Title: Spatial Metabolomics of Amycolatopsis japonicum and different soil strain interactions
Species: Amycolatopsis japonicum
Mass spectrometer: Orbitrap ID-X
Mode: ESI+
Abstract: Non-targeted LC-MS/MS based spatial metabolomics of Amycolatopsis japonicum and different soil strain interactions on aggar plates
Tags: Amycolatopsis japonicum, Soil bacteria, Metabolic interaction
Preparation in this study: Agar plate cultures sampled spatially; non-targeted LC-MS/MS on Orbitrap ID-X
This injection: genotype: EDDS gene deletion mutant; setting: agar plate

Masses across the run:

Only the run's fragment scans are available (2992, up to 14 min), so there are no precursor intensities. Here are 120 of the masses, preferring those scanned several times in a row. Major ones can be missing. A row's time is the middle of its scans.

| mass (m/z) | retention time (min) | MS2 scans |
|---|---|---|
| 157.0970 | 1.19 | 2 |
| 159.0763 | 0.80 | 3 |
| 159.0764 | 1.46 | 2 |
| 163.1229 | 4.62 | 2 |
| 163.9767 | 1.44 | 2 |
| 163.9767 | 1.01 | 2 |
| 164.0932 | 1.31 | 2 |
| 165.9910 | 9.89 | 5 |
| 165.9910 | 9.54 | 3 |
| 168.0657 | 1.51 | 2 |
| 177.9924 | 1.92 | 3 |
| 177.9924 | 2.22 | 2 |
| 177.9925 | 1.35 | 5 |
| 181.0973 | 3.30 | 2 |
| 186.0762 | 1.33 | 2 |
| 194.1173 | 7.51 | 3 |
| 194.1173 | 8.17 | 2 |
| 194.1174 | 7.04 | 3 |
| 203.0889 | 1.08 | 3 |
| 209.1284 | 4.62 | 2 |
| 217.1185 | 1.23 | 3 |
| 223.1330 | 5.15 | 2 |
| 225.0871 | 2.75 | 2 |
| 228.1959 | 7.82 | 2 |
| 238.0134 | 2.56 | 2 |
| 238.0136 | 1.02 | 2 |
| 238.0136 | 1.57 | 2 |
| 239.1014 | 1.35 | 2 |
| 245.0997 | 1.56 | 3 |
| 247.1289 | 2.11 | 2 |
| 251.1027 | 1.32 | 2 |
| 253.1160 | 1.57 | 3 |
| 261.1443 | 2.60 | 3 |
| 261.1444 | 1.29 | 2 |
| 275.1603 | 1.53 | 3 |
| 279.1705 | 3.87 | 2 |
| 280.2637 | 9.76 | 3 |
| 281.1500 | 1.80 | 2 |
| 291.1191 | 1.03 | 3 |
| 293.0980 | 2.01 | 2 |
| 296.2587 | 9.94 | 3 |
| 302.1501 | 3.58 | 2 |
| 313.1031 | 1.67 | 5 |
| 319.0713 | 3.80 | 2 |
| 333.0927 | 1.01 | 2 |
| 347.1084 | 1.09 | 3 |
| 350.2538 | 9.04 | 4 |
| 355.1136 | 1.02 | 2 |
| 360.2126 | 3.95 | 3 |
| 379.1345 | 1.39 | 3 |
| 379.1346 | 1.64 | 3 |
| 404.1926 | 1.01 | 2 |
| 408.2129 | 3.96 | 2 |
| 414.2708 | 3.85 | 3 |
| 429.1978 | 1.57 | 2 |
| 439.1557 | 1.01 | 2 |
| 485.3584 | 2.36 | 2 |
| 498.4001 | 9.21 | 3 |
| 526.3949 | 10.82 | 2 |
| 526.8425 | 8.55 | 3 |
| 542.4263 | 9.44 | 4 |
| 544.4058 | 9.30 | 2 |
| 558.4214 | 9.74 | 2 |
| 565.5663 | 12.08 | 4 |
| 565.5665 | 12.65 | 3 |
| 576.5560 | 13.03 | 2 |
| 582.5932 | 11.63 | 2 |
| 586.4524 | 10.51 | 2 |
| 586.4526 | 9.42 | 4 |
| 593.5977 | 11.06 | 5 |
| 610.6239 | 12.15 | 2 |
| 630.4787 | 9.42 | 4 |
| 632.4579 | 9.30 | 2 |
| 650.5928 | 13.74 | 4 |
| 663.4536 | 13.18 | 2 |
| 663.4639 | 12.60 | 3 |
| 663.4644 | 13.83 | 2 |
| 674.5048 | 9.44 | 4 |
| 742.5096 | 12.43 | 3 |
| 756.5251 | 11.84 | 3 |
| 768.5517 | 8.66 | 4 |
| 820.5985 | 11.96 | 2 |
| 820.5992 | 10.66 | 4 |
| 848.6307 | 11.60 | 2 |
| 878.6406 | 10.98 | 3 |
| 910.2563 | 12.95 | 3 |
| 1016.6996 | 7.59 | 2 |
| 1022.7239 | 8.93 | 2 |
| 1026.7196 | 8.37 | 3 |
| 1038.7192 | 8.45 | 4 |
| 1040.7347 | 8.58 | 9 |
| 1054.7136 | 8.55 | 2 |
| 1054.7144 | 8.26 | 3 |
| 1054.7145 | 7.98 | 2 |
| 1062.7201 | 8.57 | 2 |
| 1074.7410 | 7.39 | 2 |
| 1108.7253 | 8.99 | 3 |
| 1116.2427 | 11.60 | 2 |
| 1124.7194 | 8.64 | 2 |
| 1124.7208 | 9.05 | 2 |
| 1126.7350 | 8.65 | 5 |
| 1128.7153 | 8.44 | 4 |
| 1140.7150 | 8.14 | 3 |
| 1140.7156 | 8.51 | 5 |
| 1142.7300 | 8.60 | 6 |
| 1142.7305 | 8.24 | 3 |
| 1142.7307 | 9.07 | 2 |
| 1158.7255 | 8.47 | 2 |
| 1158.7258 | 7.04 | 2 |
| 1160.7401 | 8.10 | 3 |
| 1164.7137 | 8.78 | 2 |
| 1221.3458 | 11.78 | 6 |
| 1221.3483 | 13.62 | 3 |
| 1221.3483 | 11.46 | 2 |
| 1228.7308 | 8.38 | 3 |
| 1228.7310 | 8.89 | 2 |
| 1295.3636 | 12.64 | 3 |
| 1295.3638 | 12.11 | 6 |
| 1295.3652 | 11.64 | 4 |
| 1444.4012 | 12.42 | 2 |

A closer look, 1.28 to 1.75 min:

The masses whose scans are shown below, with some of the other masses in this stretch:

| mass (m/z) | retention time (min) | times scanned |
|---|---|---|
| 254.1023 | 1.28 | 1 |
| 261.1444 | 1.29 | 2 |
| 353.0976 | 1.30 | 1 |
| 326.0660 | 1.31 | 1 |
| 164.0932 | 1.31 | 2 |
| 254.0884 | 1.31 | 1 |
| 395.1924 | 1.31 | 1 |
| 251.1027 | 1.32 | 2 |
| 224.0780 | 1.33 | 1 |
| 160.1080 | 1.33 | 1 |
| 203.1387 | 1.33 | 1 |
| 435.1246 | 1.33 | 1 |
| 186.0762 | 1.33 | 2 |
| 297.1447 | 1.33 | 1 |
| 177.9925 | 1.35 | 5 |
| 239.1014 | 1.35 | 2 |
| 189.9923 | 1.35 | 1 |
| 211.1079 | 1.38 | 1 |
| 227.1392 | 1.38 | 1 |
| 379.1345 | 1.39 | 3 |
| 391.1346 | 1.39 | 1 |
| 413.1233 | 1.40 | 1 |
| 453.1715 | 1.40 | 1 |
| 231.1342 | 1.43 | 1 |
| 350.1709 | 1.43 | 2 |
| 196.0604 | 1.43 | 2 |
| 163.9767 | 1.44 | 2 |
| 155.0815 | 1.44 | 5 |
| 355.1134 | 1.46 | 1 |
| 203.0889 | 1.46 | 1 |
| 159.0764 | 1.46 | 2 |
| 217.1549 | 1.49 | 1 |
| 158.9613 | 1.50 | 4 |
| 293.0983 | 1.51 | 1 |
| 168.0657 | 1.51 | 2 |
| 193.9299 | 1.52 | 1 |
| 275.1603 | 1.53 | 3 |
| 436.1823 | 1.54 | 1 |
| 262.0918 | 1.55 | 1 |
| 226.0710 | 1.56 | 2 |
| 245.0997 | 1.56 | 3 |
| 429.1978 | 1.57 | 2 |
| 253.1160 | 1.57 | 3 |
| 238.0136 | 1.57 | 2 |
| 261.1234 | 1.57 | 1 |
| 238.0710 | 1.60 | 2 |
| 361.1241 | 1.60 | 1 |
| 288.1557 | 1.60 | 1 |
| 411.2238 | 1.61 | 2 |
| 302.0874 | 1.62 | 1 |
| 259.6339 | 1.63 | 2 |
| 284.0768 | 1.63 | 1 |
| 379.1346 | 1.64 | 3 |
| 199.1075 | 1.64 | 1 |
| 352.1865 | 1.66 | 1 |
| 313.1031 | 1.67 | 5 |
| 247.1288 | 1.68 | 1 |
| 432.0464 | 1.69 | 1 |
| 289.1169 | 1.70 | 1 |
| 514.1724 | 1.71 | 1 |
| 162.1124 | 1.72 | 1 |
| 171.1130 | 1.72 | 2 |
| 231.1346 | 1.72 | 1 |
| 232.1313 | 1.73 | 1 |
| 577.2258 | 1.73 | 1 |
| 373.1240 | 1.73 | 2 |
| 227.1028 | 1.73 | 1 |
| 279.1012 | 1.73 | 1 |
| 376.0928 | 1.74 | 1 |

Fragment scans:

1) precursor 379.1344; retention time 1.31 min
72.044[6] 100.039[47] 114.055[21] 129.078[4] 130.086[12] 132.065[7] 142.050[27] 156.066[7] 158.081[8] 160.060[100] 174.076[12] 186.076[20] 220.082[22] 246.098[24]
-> Likely formula C14H22N2O10 ([M+H]+, ion C14H23N2O10+).
Peak formulas, by exact mass:
  m/z 72.044 C3H6NO+
  m/z 100.039 C4H6NO2+
  m/z 114.055 C5H8NO2+
  m/z 130.086 C6H12NO2+
  m/z 132.065 C5H10NO3+
  m/z 142.050 C6H8NO3+
  m/z 156.066 C7H10NO3+
  m/z 158.081 C7H12NO3+
  m/z 160.060 C6H10NO4+
  m/z 174.076 C7H12NO4+
  m/z 186.076 C8H12NO4+
  m/z 220.082 C8H14NO6+
  m/z 246.098 C10H16NO6+

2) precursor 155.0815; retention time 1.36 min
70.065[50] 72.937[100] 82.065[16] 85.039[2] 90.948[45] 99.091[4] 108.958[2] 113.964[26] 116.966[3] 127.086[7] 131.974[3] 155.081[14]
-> Best ion formula, uncertain: C7H11N2O2+. Some main peaks are unassigned, so the spectrum may be mixed.

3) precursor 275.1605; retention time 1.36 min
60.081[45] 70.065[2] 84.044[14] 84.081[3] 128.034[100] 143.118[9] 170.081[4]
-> Best ion formula, uncertain: C12H23N2O5+.
Peak formulas, by exact mass:
  m/z 60.081 C3H10N+
  m/z 84.044 C4H6NO+
  m/z 128.034 C5H6NO3+
  m/z 143.118 C7H15N2O+
  m/z 170.081 C8H12NO3+

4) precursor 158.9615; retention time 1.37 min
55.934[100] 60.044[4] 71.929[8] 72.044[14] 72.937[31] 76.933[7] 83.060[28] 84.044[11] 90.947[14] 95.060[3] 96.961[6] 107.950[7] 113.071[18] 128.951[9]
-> Reads as salt cluster ion.

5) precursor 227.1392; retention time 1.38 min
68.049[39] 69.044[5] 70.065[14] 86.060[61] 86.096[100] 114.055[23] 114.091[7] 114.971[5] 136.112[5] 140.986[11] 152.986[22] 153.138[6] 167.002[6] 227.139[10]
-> Level 3: C11H18N2O3 | [M+H]+ | cyclo(L-Leu-L-4-Hyp) or isomer | CC(C)CC1NC(=O)C2CC(O)CN2C1=O.
Peak formulas, by exact mass:
  m/z 68.049 C4H6N+
  m/z 70.065 C4H8N+
  m/z 86.060 C4H8NO+
  m/z 86.096 C5H12N+
  m/z 114.055 C5H8NO2+
  m/z 114.091 C6H12NO+
  m/z 136.112 C9H14N+
  m/z 153.138 C9H17N2+
  m/z 227.139 C11H19N2O3+ precursor

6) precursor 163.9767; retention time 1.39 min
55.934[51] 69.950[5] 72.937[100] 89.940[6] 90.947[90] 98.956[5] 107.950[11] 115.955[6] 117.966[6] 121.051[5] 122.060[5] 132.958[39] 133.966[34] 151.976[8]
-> Reads as inorganic or metal-containing ion.

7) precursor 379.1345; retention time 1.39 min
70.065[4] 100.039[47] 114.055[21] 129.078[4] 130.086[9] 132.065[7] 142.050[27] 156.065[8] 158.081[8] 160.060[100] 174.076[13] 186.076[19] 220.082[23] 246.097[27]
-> Likely formula C14H22N2O10 ([M+H]+, ion C14H23N2O10+).
Peak formulas, by exact mass:
  m/z 70.065 C4H8N+
  m/z 100.039 C4H6NO2+
  m/z 114.055 C5H8NO2+
  m/z 130.086 C6H12NO2+
  m/z 132.065 C5H10NO3+
  m/z 142.050 C6H8NO3+
  m/z 156.065 C7H10NO3+
  m/z 158.081 C7H12NO3+
  m/z 160.060 C6H10NO4+
  m/z 174.076 C7H12NO4+
  m/z 186.076 C8H12NO4+
  m/z 220.082 C8H14NO6+
  m/z 246.097 C10H16NO6+

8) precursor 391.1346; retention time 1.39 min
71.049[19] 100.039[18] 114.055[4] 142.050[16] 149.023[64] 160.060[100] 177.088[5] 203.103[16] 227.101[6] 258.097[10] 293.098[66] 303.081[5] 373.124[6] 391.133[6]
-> Best ion formula, uncertain: C15H23N2O10+.
Peak formulas, by exact mass:
  m/z 71.049 C4H7O+
  m/z 100.039 C4H6NO2+
  m/z 114.055 C5H8NO2+
  m/z 142.050 C6H8NO3+
  m/z 149.023 C8H5O3+
  m/z 160.060 C6H10NO4+
  m/z 203.103 C8H15N2O4+
  m/z 227.101 C10H15N2O4+
  m/z 258.097 C11H16NO6+
  m/z 293.098 C10H17N2O8+
  m/z 303.081 C11H15N2O8+
  m/z 373.124 C15H21N2O9+
  m/z 391.133 C15H23N2O10+ precursor

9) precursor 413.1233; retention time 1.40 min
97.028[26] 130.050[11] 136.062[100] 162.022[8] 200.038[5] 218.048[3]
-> Likely formula C15H20N6O6S ([M+H]+, ion C15H21N6O6S+).
Peak formulas, by exact mass:
  m/z 97.028 C5H5O2+
  m/z 130.050 C5H8NO3+
  m/z 136.062 C5H6N5+
  m/z 162.022 C5H8NO3S+
  m/z 200.038 C8H10NO3S+
Candidates for C15H20N6O6S [M+H]+, with the chance of each:
  CC(=O)NC(CSCC1OC(n2cnc3c(N)ncnc32)C(O)C1O)C(=O)O (in silico) (0.22)
  none of these (0.78)

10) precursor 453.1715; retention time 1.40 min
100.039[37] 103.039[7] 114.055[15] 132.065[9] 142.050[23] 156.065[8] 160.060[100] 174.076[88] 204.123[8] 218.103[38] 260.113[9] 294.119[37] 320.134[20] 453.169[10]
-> Likely formula C17H28N2O12 ([M+H]+, ion C17H29N2O12+). Class: Carboxylic acids and derivatives.
Peak formulas, by exact mass:
  m/z 100.039 C4H6NO2+
  m/z 103.039 C4H7O3+
  m/z 114.055 C5H8NO2+
  m/z 132.065 C5H10NO3+
  m/z 142.050 C6H8NO3+
  m/z 156.065 C7H10NO3+
  m/z 160.060 C6H10NO4+
  m/z 174.076 C7H12NO4+
  m/z 204.123 C9H18NO4+
  m/z 218.103 C9H16NO5+
  m/z 260.113 C11H18NO6+
  m/z 294.119 C11H20NO8+
  m/z 320.134 C13H22NO8+
  m/z 453.169 C17H29N2O12+ precursor

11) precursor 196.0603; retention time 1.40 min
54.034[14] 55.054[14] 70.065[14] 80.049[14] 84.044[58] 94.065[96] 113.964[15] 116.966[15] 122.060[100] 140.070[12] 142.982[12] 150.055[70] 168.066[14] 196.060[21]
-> The ion is C9H10NO4+.
Peak formulas, by exact mass:
  m/z 54.034 C3H4N+
  m/z 55.054 C4H7+
  m/z 80.049 C5H6N+
  m/z 84.044 C4H6NO+
  m/z 94.065 C6H8N+
  m/z 122.060 C7H8NO+
  m/z 140.070 C7H10NO2+
  m/z 150.055 C8H8NO2+
  m/z 168.066 C8H10NO3+
  m/z 196.060 C9H10NO4+ precursor

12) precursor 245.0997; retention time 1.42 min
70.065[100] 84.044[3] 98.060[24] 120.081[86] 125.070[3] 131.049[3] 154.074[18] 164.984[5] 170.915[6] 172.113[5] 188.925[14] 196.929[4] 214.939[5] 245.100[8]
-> Fragments with one fitting formula: 120.081 C8H10N+, 98.060 C5H8NO+, 70.065 C4H8N+. Formula: undetermined. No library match.

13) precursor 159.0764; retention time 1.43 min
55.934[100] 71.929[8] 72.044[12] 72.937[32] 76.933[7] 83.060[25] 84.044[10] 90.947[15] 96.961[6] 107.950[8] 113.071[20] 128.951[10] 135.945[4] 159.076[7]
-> Best ion formula, uncertain: C6H11N2O3+. Some main peaks are unassigned, so the spectrum may be mixed.

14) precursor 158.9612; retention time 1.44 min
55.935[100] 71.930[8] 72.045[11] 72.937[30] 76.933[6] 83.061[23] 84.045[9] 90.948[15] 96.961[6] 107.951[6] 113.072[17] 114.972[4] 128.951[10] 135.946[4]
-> Reads as inorganic or metal-containing ion.

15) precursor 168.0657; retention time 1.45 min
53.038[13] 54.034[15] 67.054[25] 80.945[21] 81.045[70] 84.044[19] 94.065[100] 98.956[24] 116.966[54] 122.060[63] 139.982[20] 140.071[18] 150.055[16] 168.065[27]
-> The ion is C8H10NO3+.
Peak formulas, by exact mass:
  m/z 53.038 C4H5+
  m/z 54.034 C3H4N+
  m/z 67.054 C5H7+
  m/z 84.044 C4H6NO+
  m/z 94.065 C6H8N+
  m/z 122.060 C7H8NO+
  m/z 140.071 C7H10NO2+
  m/z 150.055 C8H8NO2+
  m/z 168.065 C8H10NO3+ precursor

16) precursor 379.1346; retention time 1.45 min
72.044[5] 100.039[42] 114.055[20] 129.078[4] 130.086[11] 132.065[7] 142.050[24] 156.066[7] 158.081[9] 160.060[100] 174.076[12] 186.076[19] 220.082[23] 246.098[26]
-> Likely formula C14H22N2O10 ([M+H]+, ion C14H23N2O10+).
Peak formulas, by exact mass:
  m/z 72.044 C3H6NO+
  m/z 100.039 C4H6NO2+
  m/z 114.055 C5H8NO2+
  m/z 130.086 C6H12NO2+
  m/z 132.065 C5H10NO3+
  m/z 142.050 C6H8NO3+
  m/z 156.066 C7H10NO3+
  m/z 158.081 C7H12NO3+
  m/z 160.060 C6H10NO4+
  m/z 174.076 C7H12NO4+
  m/z 186.076 C8H12NO4+
  m/z 220.082 C8H14NO6+

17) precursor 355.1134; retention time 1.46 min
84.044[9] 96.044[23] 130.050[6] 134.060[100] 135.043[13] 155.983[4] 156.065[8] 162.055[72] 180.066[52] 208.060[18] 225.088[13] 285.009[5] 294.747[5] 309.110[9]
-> Best ion formula, uncertain: C15H19N2O8+.
Peak formulas, by exact mass:
  m/z 84.044 C4H6NO+
  m/z 96.044 C5H6NO+
  m/z 130.050 C5H8NO3+
  m/z 134.060 C8H8NO+
  m/z 135.043 C8H7O2+
  m/z 156.065 C7H10NO3+
  m/z 162.055 C9H8NO2+
  m/z 180.066 C9H10NO3+
  m/z 208.060 C10H10NO4+

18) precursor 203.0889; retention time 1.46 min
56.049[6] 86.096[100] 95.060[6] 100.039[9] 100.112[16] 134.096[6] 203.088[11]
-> Fragments with one fitting formula: 95.060 C5H7N2+, 56.049 C3H6N+. Formula: undetermined. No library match.

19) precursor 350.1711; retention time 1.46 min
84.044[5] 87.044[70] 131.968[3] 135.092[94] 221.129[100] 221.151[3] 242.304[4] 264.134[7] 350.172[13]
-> Best ion formula, uncertain: C17H24N3O5+. Another ion of the same compound would help confirm this.
Peak formulas, by exact mass:
  m/z 84.044 C4H6NO+
  m/z 87.044 C4H7O2+
  m/z 135.092 C8H11N2+
  m/z 221.129 C12H17N2O2+
  m/z 264.134 C13H18N3O3+
  m/z 350.172 C17H24N3O5+ precursor

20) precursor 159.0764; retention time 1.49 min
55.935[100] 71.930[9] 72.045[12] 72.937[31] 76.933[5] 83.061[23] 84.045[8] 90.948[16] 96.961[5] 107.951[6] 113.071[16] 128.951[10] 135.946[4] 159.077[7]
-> Best ion formula, uncertain: C6H11N2O3+. Some main peaks are unassigned, so the spectrum may be mixed.

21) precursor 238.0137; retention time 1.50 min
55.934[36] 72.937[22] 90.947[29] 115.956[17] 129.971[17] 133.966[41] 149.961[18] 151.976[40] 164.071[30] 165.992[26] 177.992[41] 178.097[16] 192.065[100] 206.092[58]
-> Probably not a sample metabolite as such: iron adduct ion, FeC6H14O6+. A better scan would help confirm this.

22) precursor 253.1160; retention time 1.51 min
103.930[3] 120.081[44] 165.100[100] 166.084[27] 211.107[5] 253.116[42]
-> [M+Na]+ of C10H18N2O4, probably N,N'-Diacetyl-lysine, CC(=O)NCCCCC(NC(C)=O)C(=O)O.
Peak formulas, by exact mass:
  m/z 120.081 C8H10N+
  m/z 165.100 C7H14N2NaO+
  m/z 166.084 C7H13NNaO2+
  m/z 211.107 C10H15N2O3+
  m/z 253.116 C10H18N2NaO4+ precursor
Candidates for C10H18N2O4 [M+Na]+, with the chance of each:
  N,N'-Diacetyl-lysine, CC(=O)NCCCCC(NC(C)=O)C(=O)O (0.71)
  none of these (0.29)

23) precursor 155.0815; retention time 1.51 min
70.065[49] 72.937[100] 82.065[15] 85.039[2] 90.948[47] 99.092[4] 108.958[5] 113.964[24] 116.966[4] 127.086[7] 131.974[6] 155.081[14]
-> Best ion formula, uncertain: C7H11N2O2+. Some main peaks are unassigned, so the spectrum may be mixed.

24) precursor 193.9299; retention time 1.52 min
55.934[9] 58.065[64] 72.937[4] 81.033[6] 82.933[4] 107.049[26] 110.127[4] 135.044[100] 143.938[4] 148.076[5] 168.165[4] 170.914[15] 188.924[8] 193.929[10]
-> Formula: undetermined. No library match.

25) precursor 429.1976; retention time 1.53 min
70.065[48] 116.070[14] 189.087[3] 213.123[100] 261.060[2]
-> Likely formula C18H28N4O8 ([M+H]+, ion C18H29N4O8+).
Peak formulas, by exact mass:
  m/z 70.065 C4H8N+
  m/z 116.070 C5H10NO2+
  m/z 213.123 C10H17N2O3+
Candidates for C18H28N4O8 [M+H]+, with the chance of each:
  CC(O)C(N)C(=O)NC(CC(=O)O)C(=O)N1CCCC1C(=O)N1CCCC1C(=O)O (in silico) (0.15)
  CC(O)C(NC(=O)C(N)CC(=O)O)C(=O)N1CCCC1C(=O)N1CCCC1C(=O)O (in silico) (0.04)
  none of these (0.81)

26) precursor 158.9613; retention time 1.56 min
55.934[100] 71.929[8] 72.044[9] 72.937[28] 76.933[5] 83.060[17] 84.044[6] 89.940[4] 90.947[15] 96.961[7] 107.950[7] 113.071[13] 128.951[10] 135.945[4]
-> Reads as salt cluster ion.

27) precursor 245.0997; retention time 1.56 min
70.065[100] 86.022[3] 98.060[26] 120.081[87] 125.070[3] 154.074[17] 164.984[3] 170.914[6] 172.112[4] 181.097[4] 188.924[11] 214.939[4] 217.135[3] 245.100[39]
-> Fragments with one fitting formula: 120.081 C8H10N+, 98.060 C5H8NO+, 70.065 C4H8N+. Formula: undetermined. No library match.

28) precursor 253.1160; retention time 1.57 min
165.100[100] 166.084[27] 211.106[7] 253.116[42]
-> [M+Na]+ of C10H18N2O4, probably N,N'-Diacetyl-lysine, CC(=O)NCCCCC(NC(C)=O)C(=O)O.
Peak formulas, by exact mass:
  m/z 165.100 C7H14N2NaO+
  m/z 166.084 C7H13NNaO2+
  m/z 211.106 C8H16N2NaO3+
  m/z 253.116 C10H18N2NaO4+ precursor
Candidates for C10H18N2O4 [M+Na]+, with the chance of each:
  N,N'-Diacetyl-lysine, CC(=O)NCCCCC(NC(C)=O)C(=O)O (0.80)
  none of these (0.20)

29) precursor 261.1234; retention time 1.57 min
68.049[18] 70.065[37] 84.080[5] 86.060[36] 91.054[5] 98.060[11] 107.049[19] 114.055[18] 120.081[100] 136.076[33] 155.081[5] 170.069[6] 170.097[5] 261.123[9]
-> Likely formula C14H16N2O3 ([M+H]+, ion C14H17N2O3+).
Peak formulas, by exact mass:
  m/z 68.049 C4H6N+
  m/z 70.065 C4H8N+
  m/z 84.080 C5H10N+
  m/z 86.060 C4H8NO+
  m/z 91.054 C7H7+
  m/z 98.060 C5H8NO+
  m/z 107.049 C7H7O+
  m/z 114.055 C5H8NO2+
  m/z 120.081 C8H10N+
  m/z 136.076 C8H10NO+
  m/z 155.081 C7H11N2O2+
  m/z 261.123 C14H17N2O3+ precursor

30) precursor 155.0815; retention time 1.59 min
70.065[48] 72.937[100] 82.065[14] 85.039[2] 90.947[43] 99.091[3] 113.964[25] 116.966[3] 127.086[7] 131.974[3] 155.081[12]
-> Best ion formula, uncertain: C7H11N2O2+. Some main peaks are unassigned, so the spectrum may be mixed.

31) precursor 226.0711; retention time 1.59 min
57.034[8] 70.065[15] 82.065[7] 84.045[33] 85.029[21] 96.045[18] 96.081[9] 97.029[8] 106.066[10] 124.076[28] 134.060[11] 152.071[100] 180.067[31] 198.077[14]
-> The ion is C10H12NO5+.

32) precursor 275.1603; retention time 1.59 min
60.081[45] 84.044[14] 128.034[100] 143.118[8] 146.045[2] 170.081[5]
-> Best ion formula, uncertain: C12H23N2O5+.
Peak formulas, by exact mass:
  m/z 60.081 C3H10N+
  m/z 84.044 C4H6NO+
  m/z 128.034 C5H6NO3+
  m/z 143.118 C7H15N2O+
  m/z 170.081 C8H12NO3+

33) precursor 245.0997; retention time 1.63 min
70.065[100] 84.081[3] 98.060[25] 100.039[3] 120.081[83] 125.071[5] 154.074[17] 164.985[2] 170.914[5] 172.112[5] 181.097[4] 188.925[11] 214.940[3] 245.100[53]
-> Fragments with one fitting formula: 125.071 C6H9N2O+, 120.081 C8H10N+, 98.060 C5H8NO+, 70.065 C4H8N+. Formula: undetermined. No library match.

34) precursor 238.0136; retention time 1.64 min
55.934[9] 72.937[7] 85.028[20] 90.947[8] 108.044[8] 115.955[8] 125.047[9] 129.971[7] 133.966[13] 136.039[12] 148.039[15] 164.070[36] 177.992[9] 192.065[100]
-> Fragments with one fitting formula: 85.028 C4H5O2+. Formula: undetermined. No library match.

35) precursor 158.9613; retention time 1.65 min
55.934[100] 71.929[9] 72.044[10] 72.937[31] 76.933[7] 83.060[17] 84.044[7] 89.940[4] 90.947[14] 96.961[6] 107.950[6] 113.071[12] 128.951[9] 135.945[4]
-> Reads as salt cluster ion.

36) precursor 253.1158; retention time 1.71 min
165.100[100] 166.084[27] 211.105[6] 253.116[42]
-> [M+Na]+ of C10H18N2O4, probably N,N'-Diacetyl-lysine, CC(=O)NCCCCC(NC(C)=O)C(=O)O.
Peak formulas, by exact mass:
  m/z 165.100 C7H14N2NaO+
  m/z 166.084 C7H13NNaO2+
  m/z 211.105 C8H16N2NaO3+
  m/z 253.116 C10H18N2NaO4+ precursor
Candidates for C10H18N2O4 [M+Na]+, with the chance of each:
  N,N'-Diacetyl-lysine, CC(=O)NCCCCC(NC(C)=O)C(=O)O (0.80)
  none of these (0.20)

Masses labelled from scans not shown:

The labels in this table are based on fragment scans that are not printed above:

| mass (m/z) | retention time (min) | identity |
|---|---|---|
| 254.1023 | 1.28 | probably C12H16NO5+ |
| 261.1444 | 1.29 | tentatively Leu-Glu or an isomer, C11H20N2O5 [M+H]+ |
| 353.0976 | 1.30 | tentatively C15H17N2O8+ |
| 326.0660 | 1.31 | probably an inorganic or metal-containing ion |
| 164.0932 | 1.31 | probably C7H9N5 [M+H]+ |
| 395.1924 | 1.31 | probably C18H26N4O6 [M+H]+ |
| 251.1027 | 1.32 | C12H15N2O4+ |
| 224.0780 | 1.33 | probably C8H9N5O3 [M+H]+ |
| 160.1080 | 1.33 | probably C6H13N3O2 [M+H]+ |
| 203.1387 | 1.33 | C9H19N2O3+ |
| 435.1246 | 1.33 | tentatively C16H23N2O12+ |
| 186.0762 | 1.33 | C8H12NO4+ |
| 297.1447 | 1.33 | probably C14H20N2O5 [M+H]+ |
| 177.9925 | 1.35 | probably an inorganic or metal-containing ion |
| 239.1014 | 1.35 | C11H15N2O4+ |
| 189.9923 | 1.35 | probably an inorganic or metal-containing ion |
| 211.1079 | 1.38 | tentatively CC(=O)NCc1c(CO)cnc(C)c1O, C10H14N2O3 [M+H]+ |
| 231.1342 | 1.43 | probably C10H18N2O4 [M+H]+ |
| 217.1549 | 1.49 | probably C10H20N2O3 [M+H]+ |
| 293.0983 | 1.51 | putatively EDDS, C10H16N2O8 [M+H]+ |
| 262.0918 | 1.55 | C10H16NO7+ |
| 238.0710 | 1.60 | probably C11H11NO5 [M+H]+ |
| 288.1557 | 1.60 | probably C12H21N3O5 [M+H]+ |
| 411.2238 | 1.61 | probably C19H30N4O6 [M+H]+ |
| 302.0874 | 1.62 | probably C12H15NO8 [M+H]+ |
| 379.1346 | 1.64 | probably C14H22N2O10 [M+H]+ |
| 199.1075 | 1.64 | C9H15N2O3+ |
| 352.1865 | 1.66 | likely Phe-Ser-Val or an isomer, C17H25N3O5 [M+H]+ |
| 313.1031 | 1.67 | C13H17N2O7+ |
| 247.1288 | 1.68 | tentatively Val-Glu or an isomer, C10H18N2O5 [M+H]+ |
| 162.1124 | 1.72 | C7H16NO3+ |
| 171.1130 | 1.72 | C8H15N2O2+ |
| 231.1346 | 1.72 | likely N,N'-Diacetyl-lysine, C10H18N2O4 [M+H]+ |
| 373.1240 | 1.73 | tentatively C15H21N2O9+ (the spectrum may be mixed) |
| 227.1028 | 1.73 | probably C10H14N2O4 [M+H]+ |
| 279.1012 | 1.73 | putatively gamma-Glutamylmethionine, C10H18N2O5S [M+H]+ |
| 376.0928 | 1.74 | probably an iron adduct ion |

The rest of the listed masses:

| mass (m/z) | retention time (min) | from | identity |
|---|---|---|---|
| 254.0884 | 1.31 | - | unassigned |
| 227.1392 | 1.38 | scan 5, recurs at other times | tentatively cyclo(L-Leu-L-4-Hyp) or an isomer, C11H18N2O3 [M+H]+ (perhaps background, or a peak's tail) |
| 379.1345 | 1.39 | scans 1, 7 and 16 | probably C14H22N2O10 [M+H]+ |
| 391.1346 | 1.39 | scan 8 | tentatively C15H23N2O10+ |
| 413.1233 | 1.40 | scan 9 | probably C15H20N6O6S [M+H]+ |
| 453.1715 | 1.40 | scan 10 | probably C17H28N2O12 [M+H]+ |
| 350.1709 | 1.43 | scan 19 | tentatively C17H24N3O5+ |
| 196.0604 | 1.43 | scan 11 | C9H10NO4+ |
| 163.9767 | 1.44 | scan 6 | probably an inorganic or metal-containing ion |
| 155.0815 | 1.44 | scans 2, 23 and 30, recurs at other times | tentatively C7H11N2O2+ (the spectrum may be mixed) (perhaps background, or a peak's tail) |
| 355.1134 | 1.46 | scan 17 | tentatively C15H19N2O8+ |
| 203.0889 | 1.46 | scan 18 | unassigned |
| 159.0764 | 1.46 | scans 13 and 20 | tentatively C6H11N2O3+ (the spectrum may be mixed) |
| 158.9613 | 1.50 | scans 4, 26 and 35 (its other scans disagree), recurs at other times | probably a salt cluster ion (perhaps background, or a peak's tail) |
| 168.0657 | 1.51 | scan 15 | C8H10NO3+ |
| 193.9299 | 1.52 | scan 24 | unassigned |
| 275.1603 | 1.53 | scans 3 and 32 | tentatively C12H23N2O5+ |
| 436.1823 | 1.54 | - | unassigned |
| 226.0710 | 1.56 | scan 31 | probably C10H12NO5+ |
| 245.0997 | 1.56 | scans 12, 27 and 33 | unassigned |
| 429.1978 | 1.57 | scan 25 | probably C18H28N4O8 [M+H]+ |
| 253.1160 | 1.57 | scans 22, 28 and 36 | likely N,N'-Diacetyl-lysine, C10H18N2O4 [M+Na]+ |
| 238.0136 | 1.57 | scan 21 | probably an iron adduct ion |
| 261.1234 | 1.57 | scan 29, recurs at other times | probably C14H16N2O3 [M+H]+ (perhaps background, or a peak's tail) |
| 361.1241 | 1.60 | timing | probably [M+H-H2O]+ of the molecule that gives 379.1346 (C14H22N2O10) |
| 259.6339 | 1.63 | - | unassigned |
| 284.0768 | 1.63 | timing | probably [M+H-H2O]+ of the molecule that gives 302.0874 (C12H15NO8) |
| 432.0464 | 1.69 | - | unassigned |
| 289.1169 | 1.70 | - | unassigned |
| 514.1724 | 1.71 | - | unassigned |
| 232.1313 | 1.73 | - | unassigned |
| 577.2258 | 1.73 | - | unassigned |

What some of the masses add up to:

- At 1.62 min, 2 masses probably come from one molecule, C12H15NO8: 302.0874 [M+H]+ and 284.0768 [M+H-H2O]+.
- At 1.64 min, 2 masses probably come from one molecule, C14H22N2O10: 379.1346 [M+H]+ and 361.1241 [M+H-H2O]+.